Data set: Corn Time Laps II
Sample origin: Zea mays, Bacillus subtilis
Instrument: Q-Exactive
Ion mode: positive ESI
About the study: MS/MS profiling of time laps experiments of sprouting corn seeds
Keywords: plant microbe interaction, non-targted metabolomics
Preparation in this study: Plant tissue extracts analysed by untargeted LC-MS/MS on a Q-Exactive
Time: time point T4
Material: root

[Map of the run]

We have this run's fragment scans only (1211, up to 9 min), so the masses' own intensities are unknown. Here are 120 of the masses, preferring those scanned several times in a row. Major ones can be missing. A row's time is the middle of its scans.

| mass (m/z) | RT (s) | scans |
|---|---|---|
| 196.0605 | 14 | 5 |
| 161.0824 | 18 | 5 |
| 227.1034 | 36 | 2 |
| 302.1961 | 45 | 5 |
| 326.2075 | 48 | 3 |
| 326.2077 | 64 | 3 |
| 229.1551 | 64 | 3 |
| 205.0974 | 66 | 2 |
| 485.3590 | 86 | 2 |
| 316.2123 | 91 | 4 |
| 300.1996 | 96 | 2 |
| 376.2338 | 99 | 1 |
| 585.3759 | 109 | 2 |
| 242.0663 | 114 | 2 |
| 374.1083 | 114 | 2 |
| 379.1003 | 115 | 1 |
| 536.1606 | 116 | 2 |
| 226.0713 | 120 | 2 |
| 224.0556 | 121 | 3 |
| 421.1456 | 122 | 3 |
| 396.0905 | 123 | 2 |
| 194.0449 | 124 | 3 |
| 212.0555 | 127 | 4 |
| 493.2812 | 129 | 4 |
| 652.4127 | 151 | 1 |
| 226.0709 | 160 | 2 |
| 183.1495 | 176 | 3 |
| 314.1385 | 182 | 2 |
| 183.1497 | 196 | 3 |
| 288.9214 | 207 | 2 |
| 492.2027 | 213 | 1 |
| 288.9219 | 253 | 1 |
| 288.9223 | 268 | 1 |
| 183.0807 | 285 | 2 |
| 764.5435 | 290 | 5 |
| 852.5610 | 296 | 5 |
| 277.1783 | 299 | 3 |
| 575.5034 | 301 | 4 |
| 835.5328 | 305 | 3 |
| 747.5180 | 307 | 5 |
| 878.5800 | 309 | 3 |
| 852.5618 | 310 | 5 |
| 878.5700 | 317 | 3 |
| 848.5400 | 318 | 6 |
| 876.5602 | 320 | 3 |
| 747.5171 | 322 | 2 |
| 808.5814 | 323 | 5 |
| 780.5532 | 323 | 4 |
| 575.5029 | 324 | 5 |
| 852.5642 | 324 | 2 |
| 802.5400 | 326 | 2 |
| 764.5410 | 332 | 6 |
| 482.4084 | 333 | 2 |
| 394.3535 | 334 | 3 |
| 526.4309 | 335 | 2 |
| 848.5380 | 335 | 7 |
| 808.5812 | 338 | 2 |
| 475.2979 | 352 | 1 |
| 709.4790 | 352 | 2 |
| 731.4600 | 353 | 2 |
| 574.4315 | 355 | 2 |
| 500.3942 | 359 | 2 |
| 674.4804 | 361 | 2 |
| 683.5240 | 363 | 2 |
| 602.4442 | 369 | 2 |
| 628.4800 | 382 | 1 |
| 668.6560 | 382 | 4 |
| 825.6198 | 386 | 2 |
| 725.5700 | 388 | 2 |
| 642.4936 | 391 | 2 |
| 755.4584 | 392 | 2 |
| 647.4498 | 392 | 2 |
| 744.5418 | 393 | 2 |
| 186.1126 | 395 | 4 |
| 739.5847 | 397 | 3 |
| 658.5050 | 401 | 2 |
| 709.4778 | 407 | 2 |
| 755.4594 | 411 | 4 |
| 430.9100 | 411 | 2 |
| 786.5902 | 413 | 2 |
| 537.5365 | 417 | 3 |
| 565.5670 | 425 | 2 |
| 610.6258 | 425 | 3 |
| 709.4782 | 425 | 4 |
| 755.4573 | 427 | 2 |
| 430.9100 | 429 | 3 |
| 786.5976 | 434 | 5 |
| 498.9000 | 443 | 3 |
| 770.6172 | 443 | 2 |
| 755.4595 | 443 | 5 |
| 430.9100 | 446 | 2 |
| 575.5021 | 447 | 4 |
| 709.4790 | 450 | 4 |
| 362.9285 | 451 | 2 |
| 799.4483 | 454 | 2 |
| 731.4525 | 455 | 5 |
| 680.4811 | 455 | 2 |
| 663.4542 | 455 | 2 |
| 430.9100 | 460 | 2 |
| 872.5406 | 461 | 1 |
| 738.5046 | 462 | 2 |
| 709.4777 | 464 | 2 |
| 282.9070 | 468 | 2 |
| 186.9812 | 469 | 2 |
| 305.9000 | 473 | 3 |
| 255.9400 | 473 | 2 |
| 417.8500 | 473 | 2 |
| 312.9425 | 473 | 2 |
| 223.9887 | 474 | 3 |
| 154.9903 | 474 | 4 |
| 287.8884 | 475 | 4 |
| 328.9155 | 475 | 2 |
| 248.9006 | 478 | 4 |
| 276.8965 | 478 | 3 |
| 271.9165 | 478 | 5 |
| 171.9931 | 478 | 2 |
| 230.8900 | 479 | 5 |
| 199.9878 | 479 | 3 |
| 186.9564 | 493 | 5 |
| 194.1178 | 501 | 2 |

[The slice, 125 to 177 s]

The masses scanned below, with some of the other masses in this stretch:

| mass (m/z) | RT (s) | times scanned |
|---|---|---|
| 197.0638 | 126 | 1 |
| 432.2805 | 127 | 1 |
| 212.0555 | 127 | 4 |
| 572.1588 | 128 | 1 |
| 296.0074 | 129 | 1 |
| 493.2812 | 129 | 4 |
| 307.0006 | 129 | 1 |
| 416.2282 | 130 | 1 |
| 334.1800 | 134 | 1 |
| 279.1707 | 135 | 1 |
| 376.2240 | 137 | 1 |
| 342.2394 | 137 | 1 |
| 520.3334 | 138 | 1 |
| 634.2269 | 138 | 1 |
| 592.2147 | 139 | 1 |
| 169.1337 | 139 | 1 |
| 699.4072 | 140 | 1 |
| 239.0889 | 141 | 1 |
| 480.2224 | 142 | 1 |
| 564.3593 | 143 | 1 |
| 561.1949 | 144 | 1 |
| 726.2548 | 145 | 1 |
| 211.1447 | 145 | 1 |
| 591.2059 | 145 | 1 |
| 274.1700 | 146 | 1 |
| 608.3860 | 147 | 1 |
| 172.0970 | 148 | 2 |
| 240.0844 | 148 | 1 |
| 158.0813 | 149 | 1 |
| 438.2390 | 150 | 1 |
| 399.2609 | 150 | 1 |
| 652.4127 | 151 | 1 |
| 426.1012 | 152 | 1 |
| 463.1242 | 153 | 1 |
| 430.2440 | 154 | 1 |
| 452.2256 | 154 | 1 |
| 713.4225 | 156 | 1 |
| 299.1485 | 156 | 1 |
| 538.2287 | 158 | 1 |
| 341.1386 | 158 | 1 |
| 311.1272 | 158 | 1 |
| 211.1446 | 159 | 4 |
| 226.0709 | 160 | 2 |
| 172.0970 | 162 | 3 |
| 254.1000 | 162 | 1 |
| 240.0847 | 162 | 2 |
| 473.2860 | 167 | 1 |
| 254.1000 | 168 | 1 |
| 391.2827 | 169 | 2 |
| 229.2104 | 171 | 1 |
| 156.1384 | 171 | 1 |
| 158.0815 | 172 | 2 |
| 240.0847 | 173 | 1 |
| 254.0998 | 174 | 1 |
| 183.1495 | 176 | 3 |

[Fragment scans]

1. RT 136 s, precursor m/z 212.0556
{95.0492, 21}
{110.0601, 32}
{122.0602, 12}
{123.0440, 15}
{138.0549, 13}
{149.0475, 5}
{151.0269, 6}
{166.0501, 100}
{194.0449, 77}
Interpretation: [M+H]+ of C9H9NO5, probably DIMBOA, COc1ccc2c(c1)OC(O)C(=O)N2O.
Peaks: 194.0449 C9H8NO4+ loss of H2O; 166.0501 C8H8NO3+ loss of CH2O2; 138.0549 C7H8NO2+ loss of C2H2O3; 123.0440 C7H7O2+ loss of C2H3NO3; 122.0602 C7H8NO+ loss of C2H2O4; 110.0601 C6H8NO+; 95.0492 C6H7O+
Candidates for C9H9NO5 [M+H]+, with the chance of each: DIMBOA, COc1ccc2c(c1)OC(O)C(=O)N2O: 80%; not listed: 20%

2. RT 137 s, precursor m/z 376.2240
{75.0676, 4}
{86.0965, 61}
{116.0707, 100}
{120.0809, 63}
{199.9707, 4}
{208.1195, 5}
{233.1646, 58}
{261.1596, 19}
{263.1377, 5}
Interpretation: Tentatively Leu-Phe-Pro, CC(C)CC(N)C(=O)NC(Cc1ccccc1)C(=O)N1CCCC1C(=O)O or a related isomer (C20H29N3O4, [M+H]+).
Peaks: 261.1596 C15H21N2O2+; 233.1646 C14H21N2O+; 120.0809 C8H10N+; 116.0707 C5H10NO2+; 86.0965 C5H12N+
Candidates for C20H29N3O4 [M+H]+, with the chance of each: Leu-Phe-Pro, CC(C)CC(N)C(=O)NC(Cc1ccccc1)C(=O)N1CCCC1C(=O)O: 25%; Ile-Phe-Pro, CCC(C)C(N)C(=O)NC(Cc1ccccc1)C(=O)N1CCCC1C(=O)O: 9%; Phe-Leu-Pro, CC(C)CC(NC(=O)C(N)Cc1ccccc1)C(=O)N1CCCC1C(=O)O: 4%; Phe-Ile-Pro, CCC(C)C(NC(=O)C(N)Cc1ccccc1)C(=O)N1CCCC1C(=O)O: 4%; not listed: 58%

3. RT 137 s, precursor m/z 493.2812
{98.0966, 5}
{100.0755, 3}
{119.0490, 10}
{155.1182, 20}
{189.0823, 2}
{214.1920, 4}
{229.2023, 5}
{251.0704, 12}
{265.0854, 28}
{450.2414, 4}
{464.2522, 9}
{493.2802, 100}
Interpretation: Tentatively O=C1C2c3cc(ccc3OC2c2ccc(O)cc2)C2CC(O)=NCCCN1CCCCNCCCN2 or a related isomer (C28H36N4O4, [M+H]+). Likely class: 2-arylbenzofuran flavonoids.
Peaks: 493.2802 precursor; 265.0854 C17H13O3+; 251.0704 C16H11O3+; 229.2023 C11H25N4O+; 214.1920 C11H24N3O+; 155.1182 C8H15N2O+; 119.0490 C8H7O+; 100.0755 C5H10NO+; 98.0966 C6H12N+
Candidates for C28H36N4O4 [M+H]+, with the chance of each: O=C1C2c3cc(ccc3OC2c2ccc(O)cc2)C2CC(O)=NCCCN1CCCCNCCCN2: 35%; O=C1CC2NCCCNCCCCN(CCCN1)C(=O)C=Cc1ccc(O)c(c1)Oc1ccc2cc1: 12%; O=C1CC2NCCCNCCCCN(CCCN1)C(=O)C1c3c(cccc32)OC1c1ccc(O)cc1: 11%; O=C1CC2NCCCCNCCCN(CCCN1)C(=O)C1c3cc2ccc3OC1c1ccc(O)cc1: 6%; not listed: 36%

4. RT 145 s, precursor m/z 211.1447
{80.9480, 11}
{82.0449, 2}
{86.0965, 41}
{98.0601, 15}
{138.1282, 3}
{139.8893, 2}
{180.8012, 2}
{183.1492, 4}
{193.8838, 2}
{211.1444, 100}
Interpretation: Tentatively Cyclo(proline-leucine), CC(C)CC1NC(=O)C2CCCN2C1=O or a related isomer (C11H18N2O2, [M+H]+).
Peaks: 211.1444 precursor; 183.1492 C10H19N2O+ loss of CO; 138.1282 C9H16N+ loss of C2H3NO2; 98.0601 C5H8NO+; 86.0965 C5H12N+
Candidates for C11H18N2O2 [M+H]+, with the chance of each: Cyclo(proline-leucine), CC(C)CC1NC(=O)C2CCCN2C1=O: 43%; not listed: 57%

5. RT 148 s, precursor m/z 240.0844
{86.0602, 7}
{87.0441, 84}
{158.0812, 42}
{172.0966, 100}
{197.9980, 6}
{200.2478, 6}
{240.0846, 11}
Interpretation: Small ions: 158.0812 C7H12NO3+, 87.0441 C4H7O2+, 86.0602 C4H8NO+. Ranked ion formulas (unconfirmed): C9H15NNaO5+ 0.18.

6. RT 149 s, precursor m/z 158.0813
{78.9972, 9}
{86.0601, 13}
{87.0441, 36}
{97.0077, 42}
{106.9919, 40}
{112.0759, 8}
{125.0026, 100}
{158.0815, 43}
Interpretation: Ion formula probably C7H12NO3+. Much of the strong signal is not assigned to this ion.

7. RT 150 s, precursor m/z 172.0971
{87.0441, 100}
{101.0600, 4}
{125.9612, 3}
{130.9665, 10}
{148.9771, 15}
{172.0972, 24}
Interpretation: Ion formula probably C8H14NO3+. Possibly formed in the source.
Peaks: 172.0972 precursor; 101.0600 C5H9O2+ loss of C3H5NO; 87.0441 C4H7O2+ loss of C4H7NO

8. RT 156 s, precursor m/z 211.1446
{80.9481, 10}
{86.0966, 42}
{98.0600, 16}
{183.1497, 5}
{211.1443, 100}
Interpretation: Tentatively Cyclo(proline-leucine), CC(C)CC1NC(=O)C2CCCN2C1=O or a related isomer (C11H18N2O2, [M+H]+). Likely class: Carboxylic acids and derivatives.
Peaks: 211.1443 precursor; 183.1497 C10H19N2O+ loss of CO; 98.0600 C5H8NO+; 86.0966 C5H12N+
Candidates for C11H18N2O2 [M+H]+, with the chance of each: Cyclo(proline-leucine), CC(C)CC1NC(=O)C2CCCN2C1=O: 44%; not listed: 56%

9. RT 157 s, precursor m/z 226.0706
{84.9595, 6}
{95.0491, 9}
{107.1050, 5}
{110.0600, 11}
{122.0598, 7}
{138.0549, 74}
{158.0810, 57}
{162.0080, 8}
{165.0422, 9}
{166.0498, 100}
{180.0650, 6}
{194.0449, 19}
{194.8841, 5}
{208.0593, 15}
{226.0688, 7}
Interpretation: Tentatively HDMBOA, COc1ccc2c(c1)OC(O)C(=O)N2OC (C10H11NO5, [M+H]+).
Peaks: 226.0688 precursor; 194.0449 C9H8NO4+ loss of CH4O; 180.0650 C9H10NO3+ loss of CH2O2; 166.0498 C8H8NO3+ loss of C2H4O2; 138.0549 C7H8NO2+ loss of C3H4O3; 122.0598 C7H8NO+; 110.0600 C6H8NO+; 95.0491 C6H7O+
Candidates for C10H11NO5 [M+H]+, with the chance of each: HDMBOA, COc1ccc2c(c1)OC(O)C(=O)N2OC: 64%; COC(=O)C(=O)Nc1cc(OC)ccc1O (in silico): 3%; not listed: 33%

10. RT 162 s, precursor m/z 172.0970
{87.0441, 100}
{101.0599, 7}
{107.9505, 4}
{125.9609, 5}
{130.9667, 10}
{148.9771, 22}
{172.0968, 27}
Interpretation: Ion formula probably C8H14NO3+. Possibly formed in the source.
Peaks: 172.0968 precursor; 101.0599 C5H9O2+ loss of C3H5NO; 87.0441 C4H7O2+ loss of C4H7NO

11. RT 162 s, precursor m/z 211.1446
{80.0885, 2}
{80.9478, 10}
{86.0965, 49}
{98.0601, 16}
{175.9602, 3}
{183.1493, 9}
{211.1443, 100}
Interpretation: Tentatively Cyclo(proline-leucine), CC(C)CC1NC(=O)C2CCCN2C1=O or a related isomer (C11H18N2O2, [M+H]+).
Peaks: 211.1443 precursor; 183.1493 C10H19N2O+ loss of CO; 98.0601 C5H8NO+; 86.0965 C5H12N+
Candidates for C11H18N2O2 [M+H]+, with the chance of each: Cyclo(proline-leucine), CC(C)CC1NC(=O)C2CCCN2C1=O: 44%; not listed: 56%

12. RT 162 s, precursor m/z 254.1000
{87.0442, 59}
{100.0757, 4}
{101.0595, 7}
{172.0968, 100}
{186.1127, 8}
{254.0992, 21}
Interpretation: Tentatively 2-[acetyl(2-acetyloxyethyl)amino]ethyl acetate, CC(=O)OCCN(CCOC(C)=O)C(C)=O (C10H17NO5, [M+Na]+). Likely class: Carboxylic acids and derivatives.
Peaks: 254.0992 precursor; 186.1127 C9H16NO3+ loss of CHNaO2; 172.0968 C8H14NO3+ loss of C2H3NaO2; 101.0595 C5H9O2+; 87.0442 C4H7O2+
Candidates for C10H17NO5 [M+Na]+, with the chance of each: 2-[acetyl(2-acetyloxyethyl)amino]ethyl acetate, CC(=O)OCCN(CCOC(C)=O)C(C)=O: 65%; not listed: 35%

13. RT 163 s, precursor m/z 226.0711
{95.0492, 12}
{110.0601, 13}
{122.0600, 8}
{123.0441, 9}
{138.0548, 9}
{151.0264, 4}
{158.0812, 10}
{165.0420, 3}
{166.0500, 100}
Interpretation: Tentatively HDMBOA, COc1ccc2c(c1)OC(O)C(=O)N2OC (C10H11NO5, [M+H]+).
Peaks: 166.0500 C8H8NO3+ loss of C2H4O2; 138.0548 C7H8NO2+ loss of C3H4O3; 123.0441 C7H7O2+; 122.0600 C7H8NO+; 110.0601 C6H8NO+; 95.0492 C6H7O+
Candidates for C10H11NO5 [M+H]+, with the chance of each: HDMBOA, COc1ccc2c(c1)OC(O)C(=O)N2OC: 65%; COC(=O)C(=O)Nc1cc(OC)ccc1O (in silico): 3%; not listed: 32%

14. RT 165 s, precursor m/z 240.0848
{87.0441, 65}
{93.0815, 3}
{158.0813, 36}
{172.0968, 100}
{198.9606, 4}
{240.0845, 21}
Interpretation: Small ions: 172.0968 C8H14NO3+, 158.0813 C7H12NO3+, 87.0441 C4H7O2+.

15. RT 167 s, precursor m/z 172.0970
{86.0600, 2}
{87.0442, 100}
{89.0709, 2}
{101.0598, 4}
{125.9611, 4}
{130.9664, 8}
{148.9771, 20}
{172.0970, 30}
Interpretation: Ion formula probably C8H14NO3+. This scan alone may not settle the call.
Peaks: 172.0970 precursor; 101.0598 C5H9O2+ loss of C3H5NO; 87.0442 C4H7O2+ loss of C4H7NO

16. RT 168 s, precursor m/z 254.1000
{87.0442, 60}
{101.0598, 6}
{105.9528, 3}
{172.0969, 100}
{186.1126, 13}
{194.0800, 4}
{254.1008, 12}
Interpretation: Tentatively 2-[acetyl(2-acetyloxyethyl)amino]ethyl acetate, CC(=O)OCCN(CCOC(C)=O)C(C)=O (C10H17NO5, [M+Na]+).
Peaks: 254.1008 precursor; 186.1126 C9H16NO3+ loss of CHNaO2; 172.0969 C8H14NO3+ loss of C2H3NaO2; 101.0598 C5H9O2+; 87.0442 C4H7O2+
Candidates for C10H17NO5 [M+Na]+, with the chance of each: 2-[acetyl(2-acetyloxyethyl)amino]ethyl acetate, CC(=O)OCCN(CCOC(C)=O)C(C)=O: 65%; not listed: 35%

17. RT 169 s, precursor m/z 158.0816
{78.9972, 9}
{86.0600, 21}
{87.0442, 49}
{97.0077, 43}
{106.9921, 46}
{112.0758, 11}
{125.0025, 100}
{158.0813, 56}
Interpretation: Ion formula probably C7H12NO3+. Much of the strong signal is not assigned to this ion.

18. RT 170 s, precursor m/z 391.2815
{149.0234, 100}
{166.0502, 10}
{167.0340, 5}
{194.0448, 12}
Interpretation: Ion formula probably C22H40NaO4+.

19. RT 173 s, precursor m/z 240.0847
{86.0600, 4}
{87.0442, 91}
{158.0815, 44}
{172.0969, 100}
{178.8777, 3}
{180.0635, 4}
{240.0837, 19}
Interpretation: Ion formula probably C9H15NNaO5+. This ion alone may not settle the call.
Peaks: 240.0837 precursor; 172.0969 C8H14NO3+ loss of CHNaO2; 158.0815 C7H12NO3+ loss of C2H3NaO2; 87.0442 C4H7O2+

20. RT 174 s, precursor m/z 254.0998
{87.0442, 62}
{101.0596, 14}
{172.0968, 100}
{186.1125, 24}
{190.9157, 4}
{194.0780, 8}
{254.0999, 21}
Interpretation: Tentatively 2-[acetyl(2-acetyloxyethyl)amino]ethyl acetate, CC(=O)OCCN(CCOC(C)=O)C(C)=O (C10H17NO5, [M+Na]+).
Peaks: 254.0999 precursor; 194.0780 C8H13NNaO3+ loss of C2H4O2; 186.1125 C9H16NO3+ loss of CHNaO2; 172.0968 C8H14NO3+ loss of C2H3NaO2; 101.0596 C5H9O2+; 87.0442 C4H7O2+
Candidates for C10H17NO5 [M+Na]+, with the chance of each: 2-[acetyl(2-acetyloxyethyl)amino]ethyl acetate, CC(=O)OCCN(CCOC(C)=O)C(C)=O: 65%; not listed: 35%

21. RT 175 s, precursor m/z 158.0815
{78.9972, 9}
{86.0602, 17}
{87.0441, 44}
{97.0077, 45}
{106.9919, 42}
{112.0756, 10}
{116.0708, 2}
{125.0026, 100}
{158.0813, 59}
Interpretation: Ion formula probably C7H12NO3+. Much of the strong signal is not assigned to this ion.

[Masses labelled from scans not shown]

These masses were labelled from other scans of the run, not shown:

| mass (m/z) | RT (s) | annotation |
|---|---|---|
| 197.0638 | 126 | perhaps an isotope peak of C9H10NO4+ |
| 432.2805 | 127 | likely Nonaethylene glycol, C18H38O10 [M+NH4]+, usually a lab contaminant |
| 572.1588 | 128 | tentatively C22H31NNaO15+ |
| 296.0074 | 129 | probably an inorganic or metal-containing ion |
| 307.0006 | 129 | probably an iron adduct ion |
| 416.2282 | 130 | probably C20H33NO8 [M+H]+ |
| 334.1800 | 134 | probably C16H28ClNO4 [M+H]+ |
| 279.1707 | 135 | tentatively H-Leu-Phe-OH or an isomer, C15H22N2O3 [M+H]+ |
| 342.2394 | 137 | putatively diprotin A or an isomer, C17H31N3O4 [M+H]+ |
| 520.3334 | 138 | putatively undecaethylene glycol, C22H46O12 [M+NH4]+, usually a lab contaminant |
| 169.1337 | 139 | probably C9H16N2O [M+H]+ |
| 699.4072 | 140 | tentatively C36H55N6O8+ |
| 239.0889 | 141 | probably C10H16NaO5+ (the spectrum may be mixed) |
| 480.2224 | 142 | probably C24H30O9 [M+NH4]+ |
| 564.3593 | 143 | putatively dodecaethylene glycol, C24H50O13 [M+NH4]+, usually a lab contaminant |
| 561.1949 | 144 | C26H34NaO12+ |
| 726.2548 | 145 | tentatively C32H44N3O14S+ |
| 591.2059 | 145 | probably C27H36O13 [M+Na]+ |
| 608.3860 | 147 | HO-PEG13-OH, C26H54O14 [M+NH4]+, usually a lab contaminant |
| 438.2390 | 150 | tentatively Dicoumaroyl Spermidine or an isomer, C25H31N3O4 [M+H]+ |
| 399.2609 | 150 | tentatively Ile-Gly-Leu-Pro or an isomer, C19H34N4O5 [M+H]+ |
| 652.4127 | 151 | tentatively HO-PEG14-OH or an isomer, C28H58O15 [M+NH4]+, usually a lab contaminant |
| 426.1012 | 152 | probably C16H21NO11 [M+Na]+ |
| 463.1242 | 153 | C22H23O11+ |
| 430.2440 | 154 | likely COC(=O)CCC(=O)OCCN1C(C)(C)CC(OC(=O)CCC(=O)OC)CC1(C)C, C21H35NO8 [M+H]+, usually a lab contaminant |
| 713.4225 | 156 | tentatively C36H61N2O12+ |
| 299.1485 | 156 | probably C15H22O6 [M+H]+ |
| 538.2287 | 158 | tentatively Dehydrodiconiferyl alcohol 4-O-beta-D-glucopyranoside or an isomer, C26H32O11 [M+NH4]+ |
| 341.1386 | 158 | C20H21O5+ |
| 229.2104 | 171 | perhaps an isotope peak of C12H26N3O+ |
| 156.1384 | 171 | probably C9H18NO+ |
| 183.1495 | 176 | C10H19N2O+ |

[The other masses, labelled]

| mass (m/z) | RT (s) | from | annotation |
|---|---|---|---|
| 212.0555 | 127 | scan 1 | likely DIMBOA, C9H9NO5 [M+H]+ |
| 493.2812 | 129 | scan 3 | tentatively O=C1C2c3cc(ccc3OC2c2ccc(O)cc2)C2CC(O)=NCCCN1CCCCNCCCN2 or an isomer, C28H36N4O4 [M+H]+ |
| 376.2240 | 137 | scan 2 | tentatively Leu-Phe-Pro or an isomer, C20H29N3O4 [M+H]+ |
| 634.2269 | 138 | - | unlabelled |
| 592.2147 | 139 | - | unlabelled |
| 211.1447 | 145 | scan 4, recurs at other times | tentatively Cyclo(proline-leucine) or an isomer, C11H18N2O2 [M+H]+ (perhaps background, or a peak's tail) |
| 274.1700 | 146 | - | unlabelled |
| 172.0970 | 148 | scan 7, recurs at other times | tentatively C8H14NO3+ (perhaps background, or a peak's tail) |
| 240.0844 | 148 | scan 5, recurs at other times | unlabelled (perhaps background, or a peak's tail) |
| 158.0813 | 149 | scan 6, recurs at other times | tentatively C7H12NO3+ (the spectrum may be mixed) (perhaps background, or a peak's tail) |
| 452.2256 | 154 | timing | probably [M+Na]+ of the molecule that gives 430.2440 (C21H35NO8), usually a lab contaminant |
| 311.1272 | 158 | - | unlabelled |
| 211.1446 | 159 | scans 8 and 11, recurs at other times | tentatively Cyclo(proline-leucine) or an isomer, C11H18N2O2 [M+H]+ (perhaps background, or a peak's tail) |
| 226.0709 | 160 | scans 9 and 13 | tentatively HDMBOA, C10H11NO5 [M+H]+ |
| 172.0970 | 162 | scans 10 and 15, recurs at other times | tentatively C8H14NO3+ (perhaps background, or a peak's tail) |
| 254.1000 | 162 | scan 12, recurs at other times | tentatively 2-[acetyl(2-acetyloxyethyl)amino]ethyl acetate, C10H17NO5 [M+Na]+, usually a lab contaminant (perhaps background, or a peak's tail) |
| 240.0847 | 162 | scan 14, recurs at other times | unlabelled (perhaps background, or a peak's tail) |
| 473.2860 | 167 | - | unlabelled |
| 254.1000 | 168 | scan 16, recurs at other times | tentatively 2-[acetyl(2-acetyloxyethyl)amino]ethyl acetate, C10H17NO5 [M+Na]+, usually a lab contaminant (perhaps background, or a peak's tail) |
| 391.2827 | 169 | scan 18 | tentatively C22H40NaO4+ |
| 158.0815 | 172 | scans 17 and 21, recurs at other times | tentatively C7H12NO3+ (the spectrum may be mixed) (perhaps background, or a peak's tail) |
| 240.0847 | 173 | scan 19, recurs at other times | tentatively C9H15NNaO5+ (perhaps background, or a peak's tail) |
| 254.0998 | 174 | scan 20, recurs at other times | tentatively 2-[acetyl(2-acetyloxyethyl)amino]ethyl acetate, C10H17NO5 [M+Na]+, usually a lab contaminant (perhaps background, or a peak's tail) |

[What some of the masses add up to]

- At 154 s, 2 masses probably come from one molecule, likely COC(=O)CCC(=O)OCCN1C(C)(C)CC(OC(=O)CCC(=O)OC)CC1(C)C (C21H35NO8), usually a lab contaminant: 430.2440 [M+H]+ and 452.2256 [M+Na]+.